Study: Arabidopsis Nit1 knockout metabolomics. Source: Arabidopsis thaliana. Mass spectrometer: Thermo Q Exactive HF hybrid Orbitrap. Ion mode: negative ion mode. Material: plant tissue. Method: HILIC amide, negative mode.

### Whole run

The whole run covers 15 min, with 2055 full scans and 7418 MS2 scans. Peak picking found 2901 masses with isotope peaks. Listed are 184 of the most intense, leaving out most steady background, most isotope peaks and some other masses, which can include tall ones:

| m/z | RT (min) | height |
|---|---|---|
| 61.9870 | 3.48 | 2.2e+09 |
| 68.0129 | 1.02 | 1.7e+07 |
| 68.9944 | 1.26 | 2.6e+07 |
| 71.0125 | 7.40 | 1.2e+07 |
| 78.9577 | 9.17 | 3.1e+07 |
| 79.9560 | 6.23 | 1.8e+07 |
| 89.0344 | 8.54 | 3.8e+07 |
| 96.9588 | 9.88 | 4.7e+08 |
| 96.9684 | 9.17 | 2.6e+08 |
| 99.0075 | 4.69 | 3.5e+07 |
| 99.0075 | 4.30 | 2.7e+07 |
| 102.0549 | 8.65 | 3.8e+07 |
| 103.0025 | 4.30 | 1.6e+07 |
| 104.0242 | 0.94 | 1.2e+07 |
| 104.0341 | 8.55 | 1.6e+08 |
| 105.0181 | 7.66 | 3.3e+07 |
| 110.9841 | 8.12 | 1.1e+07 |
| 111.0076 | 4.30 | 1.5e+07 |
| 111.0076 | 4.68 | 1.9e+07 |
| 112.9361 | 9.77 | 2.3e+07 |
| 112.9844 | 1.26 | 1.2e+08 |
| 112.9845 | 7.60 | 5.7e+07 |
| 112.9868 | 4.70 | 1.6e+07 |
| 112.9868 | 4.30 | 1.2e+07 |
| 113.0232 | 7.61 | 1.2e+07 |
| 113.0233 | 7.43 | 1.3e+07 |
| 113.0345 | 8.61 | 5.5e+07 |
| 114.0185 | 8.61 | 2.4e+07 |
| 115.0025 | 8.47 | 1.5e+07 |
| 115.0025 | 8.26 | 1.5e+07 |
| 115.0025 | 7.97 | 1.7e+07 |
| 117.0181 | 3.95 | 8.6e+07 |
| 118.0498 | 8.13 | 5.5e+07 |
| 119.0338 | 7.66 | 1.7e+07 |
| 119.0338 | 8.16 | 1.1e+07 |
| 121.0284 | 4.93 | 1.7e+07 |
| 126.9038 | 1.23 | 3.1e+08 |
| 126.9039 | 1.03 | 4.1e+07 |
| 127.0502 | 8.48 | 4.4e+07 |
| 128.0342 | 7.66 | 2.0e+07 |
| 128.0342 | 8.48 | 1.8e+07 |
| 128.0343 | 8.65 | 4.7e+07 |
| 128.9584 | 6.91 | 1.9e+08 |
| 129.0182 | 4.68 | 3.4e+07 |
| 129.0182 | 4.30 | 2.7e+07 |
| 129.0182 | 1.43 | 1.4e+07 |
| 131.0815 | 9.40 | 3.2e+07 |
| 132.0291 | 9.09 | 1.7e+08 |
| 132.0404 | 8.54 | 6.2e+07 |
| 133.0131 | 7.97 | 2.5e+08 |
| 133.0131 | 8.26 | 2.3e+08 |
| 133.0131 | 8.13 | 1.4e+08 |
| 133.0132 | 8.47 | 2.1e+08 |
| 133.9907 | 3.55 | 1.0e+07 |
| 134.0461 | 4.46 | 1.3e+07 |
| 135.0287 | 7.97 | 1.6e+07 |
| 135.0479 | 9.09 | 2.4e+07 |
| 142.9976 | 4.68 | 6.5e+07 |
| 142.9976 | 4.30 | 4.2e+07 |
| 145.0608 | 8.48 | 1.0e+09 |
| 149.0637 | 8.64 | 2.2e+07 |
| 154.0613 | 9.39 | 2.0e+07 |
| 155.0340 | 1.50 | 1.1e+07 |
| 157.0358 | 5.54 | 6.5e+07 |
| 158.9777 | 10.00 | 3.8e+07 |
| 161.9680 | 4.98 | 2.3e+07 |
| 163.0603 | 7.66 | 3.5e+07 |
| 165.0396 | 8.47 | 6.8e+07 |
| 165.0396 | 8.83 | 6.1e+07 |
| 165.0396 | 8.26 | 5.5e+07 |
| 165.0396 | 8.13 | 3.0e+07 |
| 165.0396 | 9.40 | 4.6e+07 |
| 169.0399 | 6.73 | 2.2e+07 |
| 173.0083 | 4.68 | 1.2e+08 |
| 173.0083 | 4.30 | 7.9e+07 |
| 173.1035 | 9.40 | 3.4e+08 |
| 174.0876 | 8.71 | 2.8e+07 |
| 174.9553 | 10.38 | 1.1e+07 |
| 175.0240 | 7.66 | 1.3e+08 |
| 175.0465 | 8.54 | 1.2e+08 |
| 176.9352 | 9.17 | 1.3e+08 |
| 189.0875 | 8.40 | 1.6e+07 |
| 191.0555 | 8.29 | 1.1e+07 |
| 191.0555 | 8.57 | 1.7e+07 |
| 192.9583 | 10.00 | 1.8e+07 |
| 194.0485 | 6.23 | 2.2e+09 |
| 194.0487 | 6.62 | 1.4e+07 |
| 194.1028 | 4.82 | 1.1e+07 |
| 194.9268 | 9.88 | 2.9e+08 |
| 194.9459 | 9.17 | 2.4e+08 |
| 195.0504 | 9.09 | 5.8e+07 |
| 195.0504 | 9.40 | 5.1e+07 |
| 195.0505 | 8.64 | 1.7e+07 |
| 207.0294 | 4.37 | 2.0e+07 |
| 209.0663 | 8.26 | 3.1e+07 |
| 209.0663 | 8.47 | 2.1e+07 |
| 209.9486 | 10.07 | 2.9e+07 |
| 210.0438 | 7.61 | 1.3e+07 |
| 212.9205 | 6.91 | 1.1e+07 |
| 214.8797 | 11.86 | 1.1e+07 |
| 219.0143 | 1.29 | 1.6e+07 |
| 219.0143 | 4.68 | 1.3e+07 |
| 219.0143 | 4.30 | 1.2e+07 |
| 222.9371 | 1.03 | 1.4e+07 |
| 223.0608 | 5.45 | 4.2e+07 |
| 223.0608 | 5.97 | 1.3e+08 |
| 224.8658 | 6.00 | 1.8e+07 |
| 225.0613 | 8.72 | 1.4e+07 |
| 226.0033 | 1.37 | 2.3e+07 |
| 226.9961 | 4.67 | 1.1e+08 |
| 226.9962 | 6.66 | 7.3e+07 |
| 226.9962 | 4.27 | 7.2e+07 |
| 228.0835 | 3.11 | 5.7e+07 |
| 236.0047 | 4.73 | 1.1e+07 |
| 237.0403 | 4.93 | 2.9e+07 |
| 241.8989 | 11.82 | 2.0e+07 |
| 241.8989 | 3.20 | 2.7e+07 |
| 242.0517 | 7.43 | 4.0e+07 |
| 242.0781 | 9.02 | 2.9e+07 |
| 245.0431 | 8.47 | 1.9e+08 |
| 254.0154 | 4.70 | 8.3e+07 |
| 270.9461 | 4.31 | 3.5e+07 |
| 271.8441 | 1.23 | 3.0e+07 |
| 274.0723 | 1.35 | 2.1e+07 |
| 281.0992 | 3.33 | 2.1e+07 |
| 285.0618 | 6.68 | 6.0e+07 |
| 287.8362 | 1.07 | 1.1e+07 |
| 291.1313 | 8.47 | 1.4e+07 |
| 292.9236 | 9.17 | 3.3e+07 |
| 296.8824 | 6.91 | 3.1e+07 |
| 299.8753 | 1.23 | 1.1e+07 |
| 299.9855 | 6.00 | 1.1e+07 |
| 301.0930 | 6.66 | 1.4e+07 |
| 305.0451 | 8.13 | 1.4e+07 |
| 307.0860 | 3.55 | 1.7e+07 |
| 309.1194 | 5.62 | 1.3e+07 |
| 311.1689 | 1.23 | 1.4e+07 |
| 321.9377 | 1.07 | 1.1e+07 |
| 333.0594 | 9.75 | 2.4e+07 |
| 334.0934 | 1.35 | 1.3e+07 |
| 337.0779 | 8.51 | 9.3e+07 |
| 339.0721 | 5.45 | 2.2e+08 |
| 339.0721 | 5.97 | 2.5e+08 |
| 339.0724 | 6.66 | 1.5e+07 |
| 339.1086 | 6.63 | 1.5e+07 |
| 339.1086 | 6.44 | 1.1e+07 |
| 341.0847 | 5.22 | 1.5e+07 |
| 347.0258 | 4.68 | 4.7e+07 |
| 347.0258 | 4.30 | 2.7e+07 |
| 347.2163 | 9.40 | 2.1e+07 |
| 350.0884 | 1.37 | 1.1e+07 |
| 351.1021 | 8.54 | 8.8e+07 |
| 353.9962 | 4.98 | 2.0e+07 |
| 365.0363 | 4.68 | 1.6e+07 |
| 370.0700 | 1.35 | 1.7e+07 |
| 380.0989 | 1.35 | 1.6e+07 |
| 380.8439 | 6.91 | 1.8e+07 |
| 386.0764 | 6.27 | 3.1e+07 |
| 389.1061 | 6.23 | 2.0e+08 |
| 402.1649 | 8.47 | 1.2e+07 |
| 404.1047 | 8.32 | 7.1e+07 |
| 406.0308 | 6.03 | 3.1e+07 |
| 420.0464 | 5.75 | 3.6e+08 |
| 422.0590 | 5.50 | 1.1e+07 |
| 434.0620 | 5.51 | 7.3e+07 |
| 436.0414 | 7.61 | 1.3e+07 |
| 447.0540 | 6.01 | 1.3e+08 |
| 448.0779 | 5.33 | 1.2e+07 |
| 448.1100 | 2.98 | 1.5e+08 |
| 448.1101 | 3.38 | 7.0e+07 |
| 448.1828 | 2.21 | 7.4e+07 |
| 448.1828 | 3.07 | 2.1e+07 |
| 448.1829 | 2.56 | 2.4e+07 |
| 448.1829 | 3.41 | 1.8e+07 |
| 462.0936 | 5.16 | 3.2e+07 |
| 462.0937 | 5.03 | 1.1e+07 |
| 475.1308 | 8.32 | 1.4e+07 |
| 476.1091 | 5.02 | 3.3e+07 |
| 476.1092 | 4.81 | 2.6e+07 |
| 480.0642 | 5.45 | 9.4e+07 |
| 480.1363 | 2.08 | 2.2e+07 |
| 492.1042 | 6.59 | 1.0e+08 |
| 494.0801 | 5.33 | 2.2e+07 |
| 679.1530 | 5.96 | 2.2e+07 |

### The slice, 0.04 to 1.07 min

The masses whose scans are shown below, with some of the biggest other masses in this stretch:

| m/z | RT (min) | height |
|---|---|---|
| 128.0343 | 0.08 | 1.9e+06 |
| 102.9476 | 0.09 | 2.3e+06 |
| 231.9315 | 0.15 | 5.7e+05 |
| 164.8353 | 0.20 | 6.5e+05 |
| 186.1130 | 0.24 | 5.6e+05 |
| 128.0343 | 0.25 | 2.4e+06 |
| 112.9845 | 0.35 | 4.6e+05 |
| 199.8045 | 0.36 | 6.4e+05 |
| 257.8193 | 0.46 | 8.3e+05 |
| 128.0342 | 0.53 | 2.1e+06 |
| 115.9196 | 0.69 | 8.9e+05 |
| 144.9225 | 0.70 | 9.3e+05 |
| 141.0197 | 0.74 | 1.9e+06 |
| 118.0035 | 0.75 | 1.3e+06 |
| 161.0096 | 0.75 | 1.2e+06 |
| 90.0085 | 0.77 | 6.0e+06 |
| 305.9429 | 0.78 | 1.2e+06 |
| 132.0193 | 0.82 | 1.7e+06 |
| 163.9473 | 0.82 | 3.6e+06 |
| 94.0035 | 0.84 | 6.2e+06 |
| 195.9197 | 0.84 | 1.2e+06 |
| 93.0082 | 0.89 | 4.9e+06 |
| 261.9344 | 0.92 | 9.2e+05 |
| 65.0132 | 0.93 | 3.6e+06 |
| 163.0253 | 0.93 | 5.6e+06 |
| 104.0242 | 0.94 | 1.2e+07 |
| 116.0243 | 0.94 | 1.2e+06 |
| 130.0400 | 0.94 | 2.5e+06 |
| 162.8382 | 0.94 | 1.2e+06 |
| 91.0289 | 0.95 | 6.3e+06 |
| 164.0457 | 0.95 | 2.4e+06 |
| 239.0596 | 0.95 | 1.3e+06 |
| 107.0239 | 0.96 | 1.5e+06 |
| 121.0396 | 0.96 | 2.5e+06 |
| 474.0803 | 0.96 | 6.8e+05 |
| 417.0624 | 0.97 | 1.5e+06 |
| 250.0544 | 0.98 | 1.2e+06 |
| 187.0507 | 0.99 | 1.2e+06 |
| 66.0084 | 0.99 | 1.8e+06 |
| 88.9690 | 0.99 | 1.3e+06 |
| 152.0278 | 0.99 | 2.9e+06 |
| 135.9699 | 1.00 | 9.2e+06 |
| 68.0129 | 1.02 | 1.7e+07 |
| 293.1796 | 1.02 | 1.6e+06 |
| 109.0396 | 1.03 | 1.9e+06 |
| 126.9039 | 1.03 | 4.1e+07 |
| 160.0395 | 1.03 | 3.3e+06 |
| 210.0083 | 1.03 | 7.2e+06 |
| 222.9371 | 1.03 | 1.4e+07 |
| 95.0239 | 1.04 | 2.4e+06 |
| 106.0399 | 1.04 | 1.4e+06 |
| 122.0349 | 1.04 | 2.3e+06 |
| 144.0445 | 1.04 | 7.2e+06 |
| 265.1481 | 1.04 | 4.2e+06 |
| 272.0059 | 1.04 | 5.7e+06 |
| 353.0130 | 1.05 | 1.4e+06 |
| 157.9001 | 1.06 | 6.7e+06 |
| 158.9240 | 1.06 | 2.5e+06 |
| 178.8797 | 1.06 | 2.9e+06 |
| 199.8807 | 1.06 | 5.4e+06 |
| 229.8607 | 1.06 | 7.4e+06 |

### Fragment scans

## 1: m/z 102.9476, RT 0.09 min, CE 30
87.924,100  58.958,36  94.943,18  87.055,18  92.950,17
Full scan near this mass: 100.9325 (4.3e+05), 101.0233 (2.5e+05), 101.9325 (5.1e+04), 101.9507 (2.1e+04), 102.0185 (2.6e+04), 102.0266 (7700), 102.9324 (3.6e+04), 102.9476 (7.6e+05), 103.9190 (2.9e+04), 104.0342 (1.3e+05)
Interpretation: Likely inorganic or metal-containing ion.

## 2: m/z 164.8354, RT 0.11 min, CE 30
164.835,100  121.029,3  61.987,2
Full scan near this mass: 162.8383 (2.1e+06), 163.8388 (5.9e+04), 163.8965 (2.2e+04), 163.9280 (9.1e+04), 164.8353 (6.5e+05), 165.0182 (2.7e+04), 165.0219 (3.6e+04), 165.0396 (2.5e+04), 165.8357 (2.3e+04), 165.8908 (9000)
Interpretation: Likely inorganic or metal-containing ion. A better scan would help confirm this.

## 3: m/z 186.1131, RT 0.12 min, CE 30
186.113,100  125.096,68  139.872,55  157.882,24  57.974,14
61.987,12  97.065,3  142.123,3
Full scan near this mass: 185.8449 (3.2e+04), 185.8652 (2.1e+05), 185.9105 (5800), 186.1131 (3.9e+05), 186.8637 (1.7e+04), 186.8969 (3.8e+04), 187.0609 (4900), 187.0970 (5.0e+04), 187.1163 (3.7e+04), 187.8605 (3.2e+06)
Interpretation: Ion formula C9H16NO3-; adduct and structure open.

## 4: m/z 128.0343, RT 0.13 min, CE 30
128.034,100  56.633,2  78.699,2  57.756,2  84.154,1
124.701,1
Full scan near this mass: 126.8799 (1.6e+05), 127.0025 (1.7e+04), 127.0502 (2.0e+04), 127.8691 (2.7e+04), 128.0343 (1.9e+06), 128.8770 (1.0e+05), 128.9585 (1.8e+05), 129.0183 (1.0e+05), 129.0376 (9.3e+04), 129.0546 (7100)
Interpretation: Ion formula probably C5H6NO3-. A better scan would help confirm this.

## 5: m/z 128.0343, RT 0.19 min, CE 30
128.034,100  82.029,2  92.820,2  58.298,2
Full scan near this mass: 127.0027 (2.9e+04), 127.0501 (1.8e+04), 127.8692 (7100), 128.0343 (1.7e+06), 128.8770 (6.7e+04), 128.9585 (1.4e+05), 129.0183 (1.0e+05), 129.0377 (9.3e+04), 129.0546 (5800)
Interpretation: Ion formula probably C5H6NO3-. A better scan would help confirm this.

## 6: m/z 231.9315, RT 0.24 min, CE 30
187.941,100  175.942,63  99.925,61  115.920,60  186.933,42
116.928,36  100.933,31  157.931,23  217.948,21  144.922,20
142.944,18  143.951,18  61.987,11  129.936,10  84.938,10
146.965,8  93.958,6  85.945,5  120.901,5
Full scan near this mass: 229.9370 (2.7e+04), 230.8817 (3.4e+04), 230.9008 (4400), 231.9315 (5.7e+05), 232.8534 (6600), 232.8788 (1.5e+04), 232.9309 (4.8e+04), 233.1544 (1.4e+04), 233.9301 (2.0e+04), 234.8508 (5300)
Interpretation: Likely inorganic or metal-containing ion.

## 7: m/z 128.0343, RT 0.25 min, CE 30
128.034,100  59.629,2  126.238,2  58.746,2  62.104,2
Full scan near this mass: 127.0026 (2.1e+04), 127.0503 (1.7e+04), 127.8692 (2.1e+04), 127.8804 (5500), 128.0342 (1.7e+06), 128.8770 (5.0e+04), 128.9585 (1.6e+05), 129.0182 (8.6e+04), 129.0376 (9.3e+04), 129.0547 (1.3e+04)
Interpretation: Ion formula probably C5H6NO3-. A better scan would help confirm this.

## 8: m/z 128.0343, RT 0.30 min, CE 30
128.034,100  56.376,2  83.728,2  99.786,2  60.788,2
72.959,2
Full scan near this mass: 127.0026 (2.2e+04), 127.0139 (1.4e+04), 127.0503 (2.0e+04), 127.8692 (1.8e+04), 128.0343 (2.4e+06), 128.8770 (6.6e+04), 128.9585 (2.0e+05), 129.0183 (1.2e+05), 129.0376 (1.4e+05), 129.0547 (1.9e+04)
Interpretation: Ion formula C5H6NO3-; adduct and structure open. A better scan would help confirm this.

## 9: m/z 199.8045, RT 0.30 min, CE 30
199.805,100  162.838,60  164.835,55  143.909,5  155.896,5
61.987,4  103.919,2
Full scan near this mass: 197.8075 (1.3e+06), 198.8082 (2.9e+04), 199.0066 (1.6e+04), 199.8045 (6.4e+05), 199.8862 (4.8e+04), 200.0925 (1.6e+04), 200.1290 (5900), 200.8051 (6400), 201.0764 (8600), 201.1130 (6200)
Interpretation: Likely inorganic or metal-containing ion. A better scan would help confirm this.

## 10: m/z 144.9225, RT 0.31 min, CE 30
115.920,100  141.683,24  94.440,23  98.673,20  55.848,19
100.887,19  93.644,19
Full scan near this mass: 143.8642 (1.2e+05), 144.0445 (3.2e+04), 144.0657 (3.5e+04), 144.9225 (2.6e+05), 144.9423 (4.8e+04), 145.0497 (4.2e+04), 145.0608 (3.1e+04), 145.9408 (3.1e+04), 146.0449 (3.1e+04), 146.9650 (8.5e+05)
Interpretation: Likely inorganic or metal-containing ion. A better scan would help confirm this.

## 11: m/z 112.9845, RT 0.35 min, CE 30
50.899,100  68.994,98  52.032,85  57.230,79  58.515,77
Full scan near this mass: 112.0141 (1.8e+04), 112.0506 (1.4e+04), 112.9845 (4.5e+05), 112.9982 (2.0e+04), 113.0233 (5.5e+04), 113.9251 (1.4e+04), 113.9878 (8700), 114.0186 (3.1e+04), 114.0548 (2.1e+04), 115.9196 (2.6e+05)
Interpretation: Ion formula C2F3O2-; adduct and structure open. A better scan would help confirm this. Some main peaks are unassigned, so the spectrum may be mixed.

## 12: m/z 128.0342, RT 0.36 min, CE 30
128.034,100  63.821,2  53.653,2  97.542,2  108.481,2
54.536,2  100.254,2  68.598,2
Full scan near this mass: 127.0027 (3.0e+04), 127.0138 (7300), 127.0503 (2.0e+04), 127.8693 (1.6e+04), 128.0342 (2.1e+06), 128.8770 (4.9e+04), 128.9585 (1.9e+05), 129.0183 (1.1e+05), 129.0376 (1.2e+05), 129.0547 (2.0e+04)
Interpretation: Ion formula probably C5H6NO3-. A better scan would help confirm this.

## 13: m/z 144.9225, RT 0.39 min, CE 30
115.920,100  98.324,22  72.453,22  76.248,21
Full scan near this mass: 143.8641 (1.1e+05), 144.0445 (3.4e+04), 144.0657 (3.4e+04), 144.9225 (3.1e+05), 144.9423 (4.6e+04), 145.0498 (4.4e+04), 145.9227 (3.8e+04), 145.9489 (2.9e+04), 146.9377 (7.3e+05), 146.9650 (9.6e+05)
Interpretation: Likely inorganic or metal-containing ion. A better scan would help confirm this.

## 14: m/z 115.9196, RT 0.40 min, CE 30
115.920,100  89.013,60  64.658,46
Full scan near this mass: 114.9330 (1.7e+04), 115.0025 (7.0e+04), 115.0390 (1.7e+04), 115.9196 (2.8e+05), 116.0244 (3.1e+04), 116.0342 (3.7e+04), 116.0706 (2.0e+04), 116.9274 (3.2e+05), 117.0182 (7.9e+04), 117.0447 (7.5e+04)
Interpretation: Likely inorganic or metal-containing ion. A better scan would help confirm this.

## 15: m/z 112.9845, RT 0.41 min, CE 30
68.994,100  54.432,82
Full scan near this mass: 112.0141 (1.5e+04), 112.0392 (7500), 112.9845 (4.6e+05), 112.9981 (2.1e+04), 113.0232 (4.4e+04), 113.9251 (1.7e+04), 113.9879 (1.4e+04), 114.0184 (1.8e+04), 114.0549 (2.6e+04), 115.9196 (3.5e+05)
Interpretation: Likely formula C2HF3O2 ([M-H]-, ion C2F3O2-). A better scan would help confirm this.
Annotated peaks: 68.994 = CF3- (loss of CO2)
Possible structures for C2HF3O2 [M-H]- (probability): Trifluoroacetic acid, O=C(O)C(F)(F)F 27% | 2,2-difluoro-2-hydroxyacetyl fluoride, O=C(F)C(O)(F)F 5% | something else 68%

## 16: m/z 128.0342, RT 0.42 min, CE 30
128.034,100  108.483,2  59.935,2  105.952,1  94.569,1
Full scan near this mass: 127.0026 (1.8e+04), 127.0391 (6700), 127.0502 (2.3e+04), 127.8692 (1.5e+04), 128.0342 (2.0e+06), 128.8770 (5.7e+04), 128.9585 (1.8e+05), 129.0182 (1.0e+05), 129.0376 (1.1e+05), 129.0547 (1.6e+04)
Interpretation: Ion formula probably C5H6NO3-. A better scan would help confirm this.

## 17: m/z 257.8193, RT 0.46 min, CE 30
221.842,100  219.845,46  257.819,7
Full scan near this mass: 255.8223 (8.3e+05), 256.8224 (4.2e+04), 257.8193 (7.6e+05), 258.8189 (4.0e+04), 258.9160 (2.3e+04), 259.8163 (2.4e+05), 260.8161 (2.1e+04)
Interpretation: Likely inorganic or metal-containing ion. A better scan would help confirm this.

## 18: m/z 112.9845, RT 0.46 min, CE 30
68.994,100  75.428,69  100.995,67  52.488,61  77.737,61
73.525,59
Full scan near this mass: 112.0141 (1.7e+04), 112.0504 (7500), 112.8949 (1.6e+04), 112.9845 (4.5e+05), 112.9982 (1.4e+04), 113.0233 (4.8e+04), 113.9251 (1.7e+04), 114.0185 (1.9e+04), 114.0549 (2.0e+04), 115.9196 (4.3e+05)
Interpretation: Ion formula C2F3O2-; adduct and structure open. A better scan would help confirm this. Some main peaks are unassigned, so the spectrum may be mixed.

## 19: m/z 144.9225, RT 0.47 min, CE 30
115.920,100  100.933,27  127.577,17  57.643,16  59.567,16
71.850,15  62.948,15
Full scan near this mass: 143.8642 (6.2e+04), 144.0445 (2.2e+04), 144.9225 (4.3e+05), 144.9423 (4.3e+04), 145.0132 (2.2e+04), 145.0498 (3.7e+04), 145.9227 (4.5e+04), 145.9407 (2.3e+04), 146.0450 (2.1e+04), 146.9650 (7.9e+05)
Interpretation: Likely inorganic or metal-containing ion. A better scan would help confirm this.

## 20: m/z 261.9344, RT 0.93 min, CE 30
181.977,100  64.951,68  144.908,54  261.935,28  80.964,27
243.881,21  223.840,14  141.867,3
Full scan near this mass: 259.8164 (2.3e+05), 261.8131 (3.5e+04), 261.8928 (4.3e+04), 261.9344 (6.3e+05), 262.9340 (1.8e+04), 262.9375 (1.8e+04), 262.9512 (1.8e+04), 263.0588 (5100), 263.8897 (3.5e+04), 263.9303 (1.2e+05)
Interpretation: Likely inorganic or metal-containing ion.

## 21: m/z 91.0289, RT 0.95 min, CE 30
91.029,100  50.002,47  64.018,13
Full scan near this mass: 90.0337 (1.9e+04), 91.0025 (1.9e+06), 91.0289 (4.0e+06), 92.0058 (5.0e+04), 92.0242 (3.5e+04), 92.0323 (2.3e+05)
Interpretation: Likely formula C5H4N2 ([M-H]-, ion C5H3N2-).
Annotated peaks: 50.002 = C3N- (loss of C2H3N) | 64.018 = C4H2N- (loss of HCN) | 91.029 = C5H3N2- (precursor)
Possible structures for C5H4N2 [M-H]- (probability): Pyrrole-2-carbonitrile, N#Cc1ccc[nH]1 34% | 1H-pyrrole-3-carbonitrile, N#Cc1cc[nH]c1 6% | pent-2-enedinitrile, N#CC=CCC#N 3% | something else 57%

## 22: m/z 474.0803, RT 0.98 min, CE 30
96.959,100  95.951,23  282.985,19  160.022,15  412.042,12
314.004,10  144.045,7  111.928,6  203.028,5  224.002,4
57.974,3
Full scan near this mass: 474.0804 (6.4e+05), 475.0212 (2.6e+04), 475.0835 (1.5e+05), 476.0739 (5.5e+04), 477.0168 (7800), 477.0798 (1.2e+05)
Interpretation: Candidate ion formulas, none certain: C21H20N3O6S2- 0.11. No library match.

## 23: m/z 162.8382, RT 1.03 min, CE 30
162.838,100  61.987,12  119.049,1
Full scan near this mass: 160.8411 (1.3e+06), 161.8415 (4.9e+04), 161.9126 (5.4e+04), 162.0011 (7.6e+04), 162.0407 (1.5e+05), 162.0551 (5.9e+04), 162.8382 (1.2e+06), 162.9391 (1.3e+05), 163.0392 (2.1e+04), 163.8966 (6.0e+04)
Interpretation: Likely inorganic or metal-containing ion. A better scan would help confirm this.

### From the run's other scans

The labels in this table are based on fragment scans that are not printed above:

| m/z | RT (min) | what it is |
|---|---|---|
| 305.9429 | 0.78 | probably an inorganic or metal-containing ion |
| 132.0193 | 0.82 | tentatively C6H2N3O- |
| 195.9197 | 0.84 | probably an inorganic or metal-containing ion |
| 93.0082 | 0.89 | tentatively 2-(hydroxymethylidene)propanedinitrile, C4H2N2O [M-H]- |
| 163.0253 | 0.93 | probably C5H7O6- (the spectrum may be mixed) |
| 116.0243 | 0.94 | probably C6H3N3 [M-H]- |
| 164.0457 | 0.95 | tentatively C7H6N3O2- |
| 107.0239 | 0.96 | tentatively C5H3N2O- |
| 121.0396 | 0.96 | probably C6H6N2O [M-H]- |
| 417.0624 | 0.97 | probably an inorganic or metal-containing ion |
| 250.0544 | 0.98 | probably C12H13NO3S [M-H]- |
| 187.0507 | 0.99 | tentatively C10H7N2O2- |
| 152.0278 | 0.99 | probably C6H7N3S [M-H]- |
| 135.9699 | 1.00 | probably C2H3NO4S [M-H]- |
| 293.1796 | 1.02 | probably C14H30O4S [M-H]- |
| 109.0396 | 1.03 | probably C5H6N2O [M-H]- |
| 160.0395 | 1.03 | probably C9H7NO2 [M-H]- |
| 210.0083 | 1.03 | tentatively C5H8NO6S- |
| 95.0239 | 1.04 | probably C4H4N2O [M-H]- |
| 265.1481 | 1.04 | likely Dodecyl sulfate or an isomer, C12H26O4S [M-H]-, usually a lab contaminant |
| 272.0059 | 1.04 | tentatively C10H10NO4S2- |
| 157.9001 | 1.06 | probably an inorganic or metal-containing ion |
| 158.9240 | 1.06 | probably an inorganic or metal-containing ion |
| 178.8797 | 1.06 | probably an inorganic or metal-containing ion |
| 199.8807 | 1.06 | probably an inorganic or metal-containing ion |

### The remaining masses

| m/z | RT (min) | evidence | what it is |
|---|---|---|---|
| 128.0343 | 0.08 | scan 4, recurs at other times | tentatively C5H6NO3- (perhaps background, or a peak's tail) |
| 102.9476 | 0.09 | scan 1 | probably an inorganic or metal-containing ion |
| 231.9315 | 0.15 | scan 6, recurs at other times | probably an inorganic or metal-containing ion (perhaps background, or a peak's tail) |
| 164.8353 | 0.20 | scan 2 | probably an inorganic or metal-containing ion |
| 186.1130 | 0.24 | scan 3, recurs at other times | probably C9H16NO3- (perhaps background, or a peak's tail) |
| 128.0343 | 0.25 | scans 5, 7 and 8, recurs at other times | tentatively C5H6NO3- (perhaps background, or a peak's tail) |
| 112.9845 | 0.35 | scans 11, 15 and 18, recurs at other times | probably C2HF3O2 [M-H]- (perhaps background, or a peak's tail) |
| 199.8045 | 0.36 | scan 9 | probably an inorganic or metal-containing ion |
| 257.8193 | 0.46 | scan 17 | probably an inorganic or metal-containing ion |
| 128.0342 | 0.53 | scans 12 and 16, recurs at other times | tentatively C5H6NO3- (perhaps background, or a peak's tail) |
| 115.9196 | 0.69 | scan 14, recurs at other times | probably an inorganic or metal-containing ion (perhaps background, or a peak's tail) |
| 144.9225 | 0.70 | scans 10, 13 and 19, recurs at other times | probably an inorganic or metal-containing ion (perhaps background, or a peak's tail) |
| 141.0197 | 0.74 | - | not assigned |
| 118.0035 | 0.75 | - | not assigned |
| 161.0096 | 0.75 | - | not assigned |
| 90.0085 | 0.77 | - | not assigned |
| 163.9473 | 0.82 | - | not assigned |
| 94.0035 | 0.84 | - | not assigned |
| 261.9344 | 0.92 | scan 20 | probably an inorganic or metal-containing ion |
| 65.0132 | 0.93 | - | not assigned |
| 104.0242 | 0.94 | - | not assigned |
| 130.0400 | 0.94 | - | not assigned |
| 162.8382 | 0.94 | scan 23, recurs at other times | probably an inorganic or metal-containing ion (perhaps background, or a peak's tail) |
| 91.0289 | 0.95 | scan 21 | probably C5H4N2 [M-H]- |
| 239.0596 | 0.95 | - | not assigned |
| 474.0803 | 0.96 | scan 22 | not assigned |
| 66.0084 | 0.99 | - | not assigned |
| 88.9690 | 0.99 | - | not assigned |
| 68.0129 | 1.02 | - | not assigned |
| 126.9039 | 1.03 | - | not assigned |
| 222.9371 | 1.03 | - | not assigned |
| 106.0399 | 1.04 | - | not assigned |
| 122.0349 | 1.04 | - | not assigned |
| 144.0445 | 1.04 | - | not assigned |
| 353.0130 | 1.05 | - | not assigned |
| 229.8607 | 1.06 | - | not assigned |